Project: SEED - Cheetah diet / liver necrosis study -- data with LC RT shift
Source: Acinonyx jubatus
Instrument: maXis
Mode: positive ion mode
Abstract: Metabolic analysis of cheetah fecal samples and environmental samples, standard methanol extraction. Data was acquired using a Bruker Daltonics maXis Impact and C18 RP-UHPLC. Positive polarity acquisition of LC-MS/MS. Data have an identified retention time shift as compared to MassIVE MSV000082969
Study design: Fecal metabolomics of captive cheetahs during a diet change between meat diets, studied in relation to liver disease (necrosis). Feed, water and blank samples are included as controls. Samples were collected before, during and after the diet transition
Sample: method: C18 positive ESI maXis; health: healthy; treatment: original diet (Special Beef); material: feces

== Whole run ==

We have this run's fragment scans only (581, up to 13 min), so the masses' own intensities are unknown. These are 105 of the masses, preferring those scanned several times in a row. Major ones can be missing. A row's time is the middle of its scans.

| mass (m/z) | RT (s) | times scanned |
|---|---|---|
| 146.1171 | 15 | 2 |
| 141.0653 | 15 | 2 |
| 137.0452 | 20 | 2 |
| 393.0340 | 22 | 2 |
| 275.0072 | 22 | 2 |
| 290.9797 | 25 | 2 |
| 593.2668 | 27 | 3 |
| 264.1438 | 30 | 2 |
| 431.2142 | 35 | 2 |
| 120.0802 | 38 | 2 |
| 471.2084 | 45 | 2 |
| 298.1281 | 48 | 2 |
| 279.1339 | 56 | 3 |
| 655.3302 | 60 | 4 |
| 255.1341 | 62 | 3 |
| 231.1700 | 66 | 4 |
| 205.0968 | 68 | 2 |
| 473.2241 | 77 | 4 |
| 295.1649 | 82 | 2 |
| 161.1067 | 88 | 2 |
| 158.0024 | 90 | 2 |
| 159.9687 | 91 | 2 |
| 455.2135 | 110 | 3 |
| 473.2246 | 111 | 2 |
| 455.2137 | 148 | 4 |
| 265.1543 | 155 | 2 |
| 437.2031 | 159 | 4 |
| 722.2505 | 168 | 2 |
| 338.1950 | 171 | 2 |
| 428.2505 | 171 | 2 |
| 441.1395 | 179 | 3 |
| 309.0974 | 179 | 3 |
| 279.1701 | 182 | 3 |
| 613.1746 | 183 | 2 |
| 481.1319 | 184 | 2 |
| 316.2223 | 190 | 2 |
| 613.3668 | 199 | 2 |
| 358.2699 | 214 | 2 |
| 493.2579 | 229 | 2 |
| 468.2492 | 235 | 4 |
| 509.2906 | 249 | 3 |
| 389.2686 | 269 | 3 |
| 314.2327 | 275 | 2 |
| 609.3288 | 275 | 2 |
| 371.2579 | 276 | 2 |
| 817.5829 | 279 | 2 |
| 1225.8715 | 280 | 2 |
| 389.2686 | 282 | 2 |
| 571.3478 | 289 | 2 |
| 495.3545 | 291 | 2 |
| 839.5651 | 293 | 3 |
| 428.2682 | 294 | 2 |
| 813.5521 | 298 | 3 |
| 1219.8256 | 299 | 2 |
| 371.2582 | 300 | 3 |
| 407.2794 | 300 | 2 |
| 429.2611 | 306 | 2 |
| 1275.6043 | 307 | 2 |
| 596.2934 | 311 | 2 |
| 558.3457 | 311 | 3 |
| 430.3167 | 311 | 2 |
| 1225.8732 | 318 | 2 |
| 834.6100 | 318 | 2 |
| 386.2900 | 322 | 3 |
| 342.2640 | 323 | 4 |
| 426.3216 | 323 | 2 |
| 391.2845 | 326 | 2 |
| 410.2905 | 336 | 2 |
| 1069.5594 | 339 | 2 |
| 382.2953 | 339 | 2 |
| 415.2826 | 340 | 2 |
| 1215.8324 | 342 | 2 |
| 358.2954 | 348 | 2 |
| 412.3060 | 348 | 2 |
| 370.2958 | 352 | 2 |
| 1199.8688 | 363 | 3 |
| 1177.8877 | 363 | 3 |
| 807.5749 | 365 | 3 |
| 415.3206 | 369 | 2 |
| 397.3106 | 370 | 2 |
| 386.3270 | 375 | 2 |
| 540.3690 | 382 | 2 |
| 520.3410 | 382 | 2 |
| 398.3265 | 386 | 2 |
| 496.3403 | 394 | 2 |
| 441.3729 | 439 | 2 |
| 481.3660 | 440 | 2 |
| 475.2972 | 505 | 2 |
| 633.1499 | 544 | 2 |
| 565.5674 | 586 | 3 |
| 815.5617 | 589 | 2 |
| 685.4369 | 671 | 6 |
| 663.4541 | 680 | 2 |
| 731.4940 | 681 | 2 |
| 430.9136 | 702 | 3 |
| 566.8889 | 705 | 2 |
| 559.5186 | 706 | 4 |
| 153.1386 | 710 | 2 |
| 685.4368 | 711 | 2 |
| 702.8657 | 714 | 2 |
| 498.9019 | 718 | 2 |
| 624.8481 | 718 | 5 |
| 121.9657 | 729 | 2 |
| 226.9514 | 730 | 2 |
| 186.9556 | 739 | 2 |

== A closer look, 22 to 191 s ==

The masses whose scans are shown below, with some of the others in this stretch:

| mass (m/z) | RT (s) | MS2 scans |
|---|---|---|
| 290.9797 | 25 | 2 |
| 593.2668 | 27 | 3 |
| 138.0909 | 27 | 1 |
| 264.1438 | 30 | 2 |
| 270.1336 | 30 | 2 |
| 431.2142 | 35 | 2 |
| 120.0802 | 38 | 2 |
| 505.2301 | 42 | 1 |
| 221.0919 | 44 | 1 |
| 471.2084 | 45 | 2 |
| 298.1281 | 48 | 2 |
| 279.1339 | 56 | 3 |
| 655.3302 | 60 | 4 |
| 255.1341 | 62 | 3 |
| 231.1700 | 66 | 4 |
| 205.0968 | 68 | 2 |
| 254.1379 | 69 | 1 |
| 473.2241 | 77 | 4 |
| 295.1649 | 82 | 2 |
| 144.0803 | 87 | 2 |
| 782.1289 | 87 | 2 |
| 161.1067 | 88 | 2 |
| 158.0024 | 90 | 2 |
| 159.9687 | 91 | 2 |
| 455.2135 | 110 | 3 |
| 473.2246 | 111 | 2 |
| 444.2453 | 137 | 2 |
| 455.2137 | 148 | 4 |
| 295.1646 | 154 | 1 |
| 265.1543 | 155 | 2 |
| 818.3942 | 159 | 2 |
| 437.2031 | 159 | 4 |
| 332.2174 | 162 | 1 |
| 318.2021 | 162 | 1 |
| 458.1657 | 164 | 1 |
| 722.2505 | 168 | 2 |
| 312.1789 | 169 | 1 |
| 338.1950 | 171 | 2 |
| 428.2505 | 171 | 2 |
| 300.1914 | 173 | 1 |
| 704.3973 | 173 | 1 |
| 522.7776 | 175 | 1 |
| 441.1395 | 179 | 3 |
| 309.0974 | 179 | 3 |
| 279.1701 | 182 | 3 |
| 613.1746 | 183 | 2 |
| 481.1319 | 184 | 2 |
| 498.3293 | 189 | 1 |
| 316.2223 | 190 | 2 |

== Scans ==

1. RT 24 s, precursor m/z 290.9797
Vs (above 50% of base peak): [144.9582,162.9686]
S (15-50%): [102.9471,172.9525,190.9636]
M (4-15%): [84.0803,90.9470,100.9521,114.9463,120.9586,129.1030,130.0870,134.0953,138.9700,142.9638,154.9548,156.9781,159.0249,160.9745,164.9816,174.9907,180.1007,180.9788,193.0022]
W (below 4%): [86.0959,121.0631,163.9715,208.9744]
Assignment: Reads as inorganic or metal-containing ion. (p = 0.80)

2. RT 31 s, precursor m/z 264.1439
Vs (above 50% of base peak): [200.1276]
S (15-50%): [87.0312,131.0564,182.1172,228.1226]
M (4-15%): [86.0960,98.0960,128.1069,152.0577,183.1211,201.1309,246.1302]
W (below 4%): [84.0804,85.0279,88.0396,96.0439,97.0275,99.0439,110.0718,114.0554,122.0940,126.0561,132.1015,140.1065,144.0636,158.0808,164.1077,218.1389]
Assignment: Ion C11H22NO6+, likely [M+H]+ of C11H21NO6; structure open. (p = 0.98). Likely class: Carboxylic acids and derivatives.
Possible structures for C11H21NO6 [M+H]+ (probability): CC(C)CC(NCC(=O)C(O)C(O)CO)C(=O)O 0.19; CC(C)CC(NCC1(O)OCC(O)C1O)C(=O)O (in silico) 0.16; other 0.65

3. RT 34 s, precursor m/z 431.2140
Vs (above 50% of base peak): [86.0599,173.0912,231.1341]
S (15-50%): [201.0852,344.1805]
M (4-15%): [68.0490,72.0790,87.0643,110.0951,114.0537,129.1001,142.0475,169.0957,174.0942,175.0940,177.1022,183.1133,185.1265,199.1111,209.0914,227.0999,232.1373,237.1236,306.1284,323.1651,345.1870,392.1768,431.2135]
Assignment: Ion C18H31N4O8+, likely [M+H]+ of C18H30N4O8; structure open. (p = 0.96).
Possible structures for C18H30N4O8 [M+H]+ (probability): CC(C)C(NC(=O)C1CC(O)CN1C(=O)C1CC(O)CN1C(=O)C(N)CO)C(=O)O (in silico) 0.20; other 0.80

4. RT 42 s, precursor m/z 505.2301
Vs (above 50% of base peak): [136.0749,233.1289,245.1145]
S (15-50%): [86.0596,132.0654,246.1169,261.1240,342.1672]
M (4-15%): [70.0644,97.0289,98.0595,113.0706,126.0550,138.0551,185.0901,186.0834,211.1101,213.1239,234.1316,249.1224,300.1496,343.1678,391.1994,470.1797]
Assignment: Ion C24H33N4O8+, likely [M+H]+ of C24H32N4O8; structure open. (p = 0.98). Likely class: Carboxylic acids and derivatives.
Possible structures for C24H32N4O8 [M+H]+ (probability): NC(Cc1ccc(O)cc1)C(=O)N1CCCC1C(=O)N1CC(O)CC1C(=O)N1CC(O)CC1C(=O)O (in silico) 0.17; other 0.83

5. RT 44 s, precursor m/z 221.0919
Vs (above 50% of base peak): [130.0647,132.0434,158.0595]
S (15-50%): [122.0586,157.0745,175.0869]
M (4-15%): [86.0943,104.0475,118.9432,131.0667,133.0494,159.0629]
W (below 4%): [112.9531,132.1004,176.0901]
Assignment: Ion C11H13N2O3+, likely [M+H]+ of C11H12N2O3; structure open. (p = 0.98). Likely class: Indoles and derivatives.
Possible structures for C11H12N2O3 [M+H]+ (probability): Oxindolylalanine, NC(CC1C(=O)Nc2ccccc21)C(=O)O 0.39; 2-amino-3-(3-hydroxyindol-3-yl)propanoic acid, NC(CC1(O)C=Nc2ccccc21)C(=O)O 0.05; 2-(3-amino-2-oxo-3,4-dihydro-1H-quinolin-4-yl)acetic acid, NC1C(=O)Nc2ccccc2C1CC(=O)O 0.04; NC1CC2(O)C(O)c3ccccc3N2C1=O (in silico) 0.03; other 0.49

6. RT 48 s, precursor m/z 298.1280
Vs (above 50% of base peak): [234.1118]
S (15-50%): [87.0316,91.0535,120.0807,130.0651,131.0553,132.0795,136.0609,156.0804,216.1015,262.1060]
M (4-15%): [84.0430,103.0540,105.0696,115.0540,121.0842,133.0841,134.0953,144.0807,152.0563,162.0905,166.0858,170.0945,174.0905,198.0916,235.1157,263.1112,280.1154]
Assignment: Ion C14H20NO6+, likely [M+H]+ of C14H19NO6; structure open. (p = 0.88). Likely class: Carboxylic acids and derivatives.
Possible structures for C14H19NO6 [M+H]+ (probability): O=C(O)C(Cc1ccccc1)NCC1(O)OCC(O)C1O 0.38; O=CC(O)C(O)C(O)CNC(Cc1ccccc1)C(=O)O (in silico) 0.03; other 0.59

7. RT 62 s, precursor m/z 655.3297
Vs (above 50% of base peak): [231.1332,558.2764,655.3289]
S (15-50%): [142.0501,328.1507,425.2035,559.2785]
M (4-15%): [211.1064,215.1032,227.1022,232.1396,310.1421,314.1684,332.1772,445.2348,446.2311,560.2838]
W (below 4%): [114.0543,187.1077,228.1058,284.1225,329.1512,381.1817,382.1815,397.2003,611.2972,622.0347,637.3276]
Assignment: Ion C29H47N6O11+, likely [M+H]+ of C29H46N6O11; structure open. (p = 0.96). Likely class: Carboxylic acids and derivatives.
Possible structures for C29H46N6O11 [M+H]+ (probability): CC(C)C(NC(=O)C1CC(O)CN1C(=O)C(NC(=O)C1CC(O)CN1C(=O)C1CC(O)CN1C(=O)C1CCCN1)C(C)O)C(=O)O (in silico) 0.16; other 0.84

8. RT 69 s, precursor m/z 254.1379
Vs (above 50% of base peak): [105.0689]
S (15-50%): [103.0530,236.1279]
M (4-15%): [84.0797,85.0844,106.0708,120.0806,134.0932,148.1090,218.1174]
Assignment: Ion C13H20NO4+, likely [M+H]+ of C13H19NO4; structure open. (p = 0.94) Likely class: Benzene and substituted derivatives.

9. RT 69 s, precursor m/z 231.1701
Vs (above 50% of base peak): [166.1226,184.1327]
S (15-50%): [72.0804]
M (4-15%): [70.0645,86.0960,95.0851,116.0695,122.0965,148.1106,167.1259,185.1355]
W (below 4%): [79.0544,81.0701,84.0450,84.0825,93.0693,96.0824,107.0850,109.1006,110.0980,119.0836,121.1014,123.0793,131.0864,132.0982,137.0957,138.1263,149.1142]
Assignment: Ion C11H23N2O3+, likely [M+H]+ of C11H22N2O3; structure open. (p = 0.81). Likely class: Carboxylic acids and derivatives. This scan alone may not settle the call.
Possible structures for C11H22N2O3 [M+H]+ (probability): H-Ile-Val-OH, CCC(C)C(N)C(=O)NC(C(=O)O)C(C)C 0.09; Leucylvaline, CC(C)CC(N)C(=O)NC(C(=O)O)C(C)C 0.07; other 0.84

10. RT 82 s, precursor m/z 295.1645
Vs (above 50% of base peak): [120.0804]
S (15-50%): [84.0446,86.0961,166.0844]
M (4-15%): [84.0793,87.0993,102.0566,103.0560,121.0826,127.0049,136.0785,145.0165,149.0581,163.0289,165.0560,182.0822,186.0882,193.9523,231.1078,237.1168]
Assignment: By mass alone: 120.0804 C8H10N+, 86.0961 C5H12N+, 84.0446 C4H6NO+.

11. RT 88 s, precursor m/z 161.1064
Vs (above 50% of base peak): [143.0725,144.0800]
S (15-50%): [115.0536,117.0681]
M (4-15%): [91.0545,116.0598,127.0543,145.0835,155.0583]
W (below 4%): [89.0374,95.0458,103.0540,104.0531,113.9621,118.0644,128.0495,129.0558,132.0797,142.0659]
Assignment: Composition C10H13N2+; not identified further. (p = 1.00) Likely class: Indoles and derivatives.

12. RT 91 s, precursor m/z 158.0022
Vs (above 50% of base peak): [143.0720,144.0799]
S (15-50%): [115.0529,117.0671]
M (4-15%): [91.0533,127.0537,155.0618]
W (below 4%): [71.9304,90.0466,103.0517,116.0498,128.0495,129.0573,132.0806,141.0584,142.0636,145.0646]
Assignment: Unknown.

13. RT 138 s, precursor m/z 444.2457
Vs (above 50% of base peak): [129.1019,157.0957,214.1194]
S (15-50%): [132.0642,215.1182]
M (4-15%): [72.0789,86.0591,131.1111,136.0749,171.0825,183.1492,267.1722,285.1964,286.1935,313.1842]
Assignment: Ion C19H34N5O7+, likely [M+H]+ of C19H33N5O7; structure open. (p = 0.97). Likely class: Carboxylic acids and derivatives.
Possible structures for C19H33N5O7 [M+H]+ (probability): CC(C)C(NC(=O)CN)C(=O)NCC(=O)NC(C(=O)N1CC(O)CC1C(=O)O)C(C)C (in silico) 0.18; other 0.82

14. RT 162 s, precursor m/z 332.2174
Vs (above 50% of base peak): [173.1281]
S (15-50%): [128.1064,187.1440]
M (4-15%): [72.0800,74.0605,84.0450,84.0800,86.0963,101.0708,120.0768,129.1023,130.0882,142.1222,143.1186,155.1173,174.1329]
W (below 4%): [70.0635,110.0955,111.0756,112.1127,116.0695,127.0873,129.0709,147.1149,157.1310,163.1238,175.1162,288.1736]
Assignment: Ion C15H30N3O5+, likely [M+H]+ of C15H29N3O5; structure open. (p = 0.98). Likely class: Carboxylic acids and derivatives.
Possible structures for C15H29N3O5 [M+H]+ (probability): Thr-Val-Ile, CCC(C)C(NC(=O)C(NC(=O)C(N)C(C)O)C(C)C)C(=O)O 0.19; Thr-Val-Leu, CC(C)CC(NC(=O)C(NC(=O)C(N)C(C)O)C(C)C)C(=O)O 0.17; other 0.64

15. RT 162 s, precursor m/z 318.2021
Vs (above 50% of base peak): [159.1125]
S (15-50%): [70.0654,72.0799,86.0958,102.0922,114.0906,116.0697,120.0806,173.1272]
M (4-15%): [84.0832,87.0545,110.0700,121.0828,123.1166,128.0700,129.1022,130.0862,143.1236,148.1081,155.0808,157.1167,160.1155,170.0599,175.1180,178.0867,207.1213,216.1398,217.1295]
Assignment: Ion C14H28N3O5+, likely [M+H]+ of C14H27N3O5; structure open. (p = 0.92).
Possible structures for C14H27N3O5 [M+H]+ (probability): Ser-Leu-Val, CC(C)CC(NC(=O)C(N)CO)C(=O)NC(C(=O)O)C(C)C 0.04; Ser-Val-Ile, CCC(C)C(NC(=O)C(NC(=O)C(N)CO)C(C)C)C(=O)O 0.03; Ser-Val-Leu, CC(C)CC(NC(=O)C(NC(=O)C(N)CO)C(C)C)C(=O)O 0.03; other 0.90

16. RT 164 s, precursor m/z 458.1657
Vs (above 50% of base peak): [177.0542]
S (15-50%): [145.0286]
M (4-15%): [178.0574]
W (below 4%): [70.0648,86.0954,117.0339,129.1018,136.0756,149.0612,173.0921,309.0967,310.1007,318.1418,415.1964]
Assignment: Composition C20H28NO11+; not identified further. (p = 0.92)

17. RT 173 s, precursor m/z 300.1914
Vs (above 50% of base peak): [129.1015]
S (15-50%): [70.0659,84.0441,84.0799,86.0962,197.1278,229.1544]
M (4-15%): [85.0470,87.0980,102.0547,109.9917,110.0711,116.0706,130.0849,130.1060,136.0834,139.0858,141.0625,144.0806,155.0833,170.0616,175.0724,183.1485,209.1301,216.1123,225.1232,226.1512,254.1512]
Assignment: Best ion formula, uncertain: C14H26N3O4+. Another ion of the same compound would help confirm this. (p = 0.84)

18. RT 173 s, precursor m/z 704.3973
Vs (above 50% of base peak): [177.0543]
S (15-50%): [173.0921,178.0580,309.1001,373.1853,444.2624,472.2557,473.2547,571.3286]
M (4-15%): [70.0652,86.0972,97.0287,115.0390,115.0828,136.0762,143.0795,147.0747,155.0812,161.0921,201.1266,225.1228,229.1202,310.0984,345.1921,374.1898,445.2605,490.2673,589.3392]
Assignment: Best ion formula, uncertain: C34H54N7O9+. This spectrum alone may not be enough to confirm it. (p = 0.56).
Possible structures for C34H53N7O9 [M+H]+ (probability): CC(C)CC(N)C(=O)N1CCCC1C(=O)NC(Cc1ccccc1)C(=O)NC(CO)C(=O)NC(CCC(N)=O)C(=O)NC(CC(C)C)C(=O)O 0.30; other 0.70

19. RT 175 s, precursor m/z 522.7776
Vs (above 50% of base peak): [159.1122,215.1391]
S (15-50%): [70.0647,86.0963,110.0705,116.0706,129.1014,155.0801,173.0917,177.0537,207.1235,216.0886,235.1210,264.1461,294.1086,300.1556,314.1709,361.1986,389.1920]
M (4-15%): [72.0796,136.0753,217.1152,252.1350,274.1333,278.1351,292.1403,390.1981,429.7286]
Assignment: By mass alone: 173.0917 C7H13N2O3+, 159.1122 C7H15N2O2+, 116.0706 C5H10NO2+, 86.0963 C5H12N+, 70.0647 C4H8N+.

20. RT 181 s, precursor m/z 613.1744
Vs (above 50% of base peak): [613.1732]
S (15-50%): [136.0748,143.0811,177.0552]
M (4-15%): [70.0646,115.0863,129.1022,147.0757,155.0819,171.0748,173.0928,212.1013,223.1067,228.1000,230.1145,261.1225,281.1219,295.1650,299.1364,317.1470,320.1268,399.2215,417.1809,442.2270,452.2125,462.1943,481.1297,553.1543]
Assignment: Neutral losses: C5H8O4 to 481.1297. By mass alone: 147.0757 C5H11N2O3+, 143.0811 C6H11N2O2+, 129.1022 C6H13N2O+, 115.0863 C5H11N2O+, 70.0646 C4H8N+.

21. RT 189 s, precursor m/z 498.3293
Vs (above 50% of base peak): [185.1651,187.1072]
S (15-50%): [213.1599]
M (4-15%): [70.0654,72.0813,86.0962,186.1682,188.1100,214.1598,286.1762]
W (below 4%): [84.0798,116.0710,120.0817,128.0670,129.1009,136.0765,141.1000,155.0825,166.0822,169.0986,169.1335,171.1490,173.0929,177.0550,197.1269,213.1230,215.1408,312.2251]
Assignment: Ion C24H44N5O6+, likely [M+H]+ of C24H43N5O6; structure open. (p = 0.93) Likely class: Polypeptides.

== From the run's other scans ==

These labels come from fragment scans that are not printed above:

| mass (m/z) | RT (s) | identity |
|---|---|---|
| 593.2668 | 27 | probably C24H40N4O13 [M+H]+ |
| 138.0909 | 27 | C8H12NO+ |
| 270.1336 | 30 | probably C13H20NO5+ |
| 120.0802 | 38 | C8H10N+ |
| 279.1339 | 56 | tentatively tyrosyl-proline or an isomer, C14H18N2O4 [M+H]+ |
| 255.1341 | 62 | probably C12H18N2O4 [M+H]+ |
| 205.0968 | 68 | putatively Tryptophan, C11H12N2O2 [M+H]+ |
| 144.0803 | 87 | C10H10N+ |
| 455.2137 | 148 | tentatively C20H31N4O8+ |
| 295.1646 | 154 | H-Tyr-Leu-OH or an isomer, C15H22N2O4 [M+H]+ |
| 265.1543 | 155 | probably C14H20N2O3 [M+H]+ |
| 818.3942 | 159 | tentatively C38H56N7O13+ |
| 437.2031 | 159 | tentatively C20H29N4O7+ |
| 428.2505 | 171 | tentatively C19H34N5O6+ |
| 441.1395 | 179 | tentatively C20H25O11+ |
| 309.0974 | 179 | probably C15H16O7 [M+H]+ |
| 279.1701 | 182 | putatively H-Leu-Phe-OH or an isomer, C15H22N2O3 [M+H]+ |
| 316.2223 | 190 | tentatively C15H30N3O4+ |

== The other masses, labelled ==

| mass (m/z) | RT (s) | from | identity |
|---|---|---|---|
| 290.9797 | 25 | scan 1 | probably an inorganic or metal-containing ion |
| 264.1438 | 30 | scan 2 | probably C11H21NO6 [M+H]+ |
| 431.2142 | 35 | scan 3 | probably C18H30N4O8 [M+H]+ |
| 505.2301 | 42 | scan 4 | probably C24H32N4O8 [M+H]+ |
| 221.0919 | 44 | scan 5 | probably C11H12N2O3 [M+H]+ |
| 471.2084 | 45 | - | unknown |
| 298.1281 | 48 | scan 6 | probably C14H19NO6 [M+H]+ |
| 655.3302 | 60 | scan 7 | probably C29H46N6O11 [M+H]+ |
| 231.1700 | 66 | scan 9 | probably C11H22N2O3 [M+H]+ |
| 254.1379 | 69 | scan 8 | probably C13H19NO4 [M+H]+ |
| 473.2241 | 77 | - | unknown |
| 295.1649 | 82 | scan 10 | unknown |
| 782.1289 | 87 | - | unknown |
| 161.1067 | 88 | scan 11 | C10H13N2+ |
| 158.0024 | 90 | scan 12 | unknown |
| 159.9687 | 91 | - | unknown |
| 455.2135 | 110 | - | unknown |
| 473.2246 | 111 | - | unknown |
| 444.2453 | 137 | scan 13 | probably C19H33N5O7 [M+H]+ |
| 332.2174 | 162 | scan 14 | probably C15H29N3O5 [M+H]+ |
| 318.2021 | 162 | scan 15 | probably C14H27N3O5 [M+H]+ |
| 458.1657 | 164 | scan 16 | C20H28NO11+ |
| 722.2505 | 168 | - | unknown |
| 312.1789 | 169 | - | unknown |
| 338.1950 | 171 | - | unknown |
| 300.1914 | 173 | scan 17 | tentatively C14H26N3O4+ |
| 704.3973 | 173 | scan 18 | tentatively C34H54N7O9+ |
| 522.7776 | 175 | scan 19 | unknown |
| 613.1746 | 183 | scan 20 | unknown |
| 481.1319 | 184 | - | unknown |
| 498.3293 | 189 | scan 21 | probably C24H43N5O6 [M+H]+ |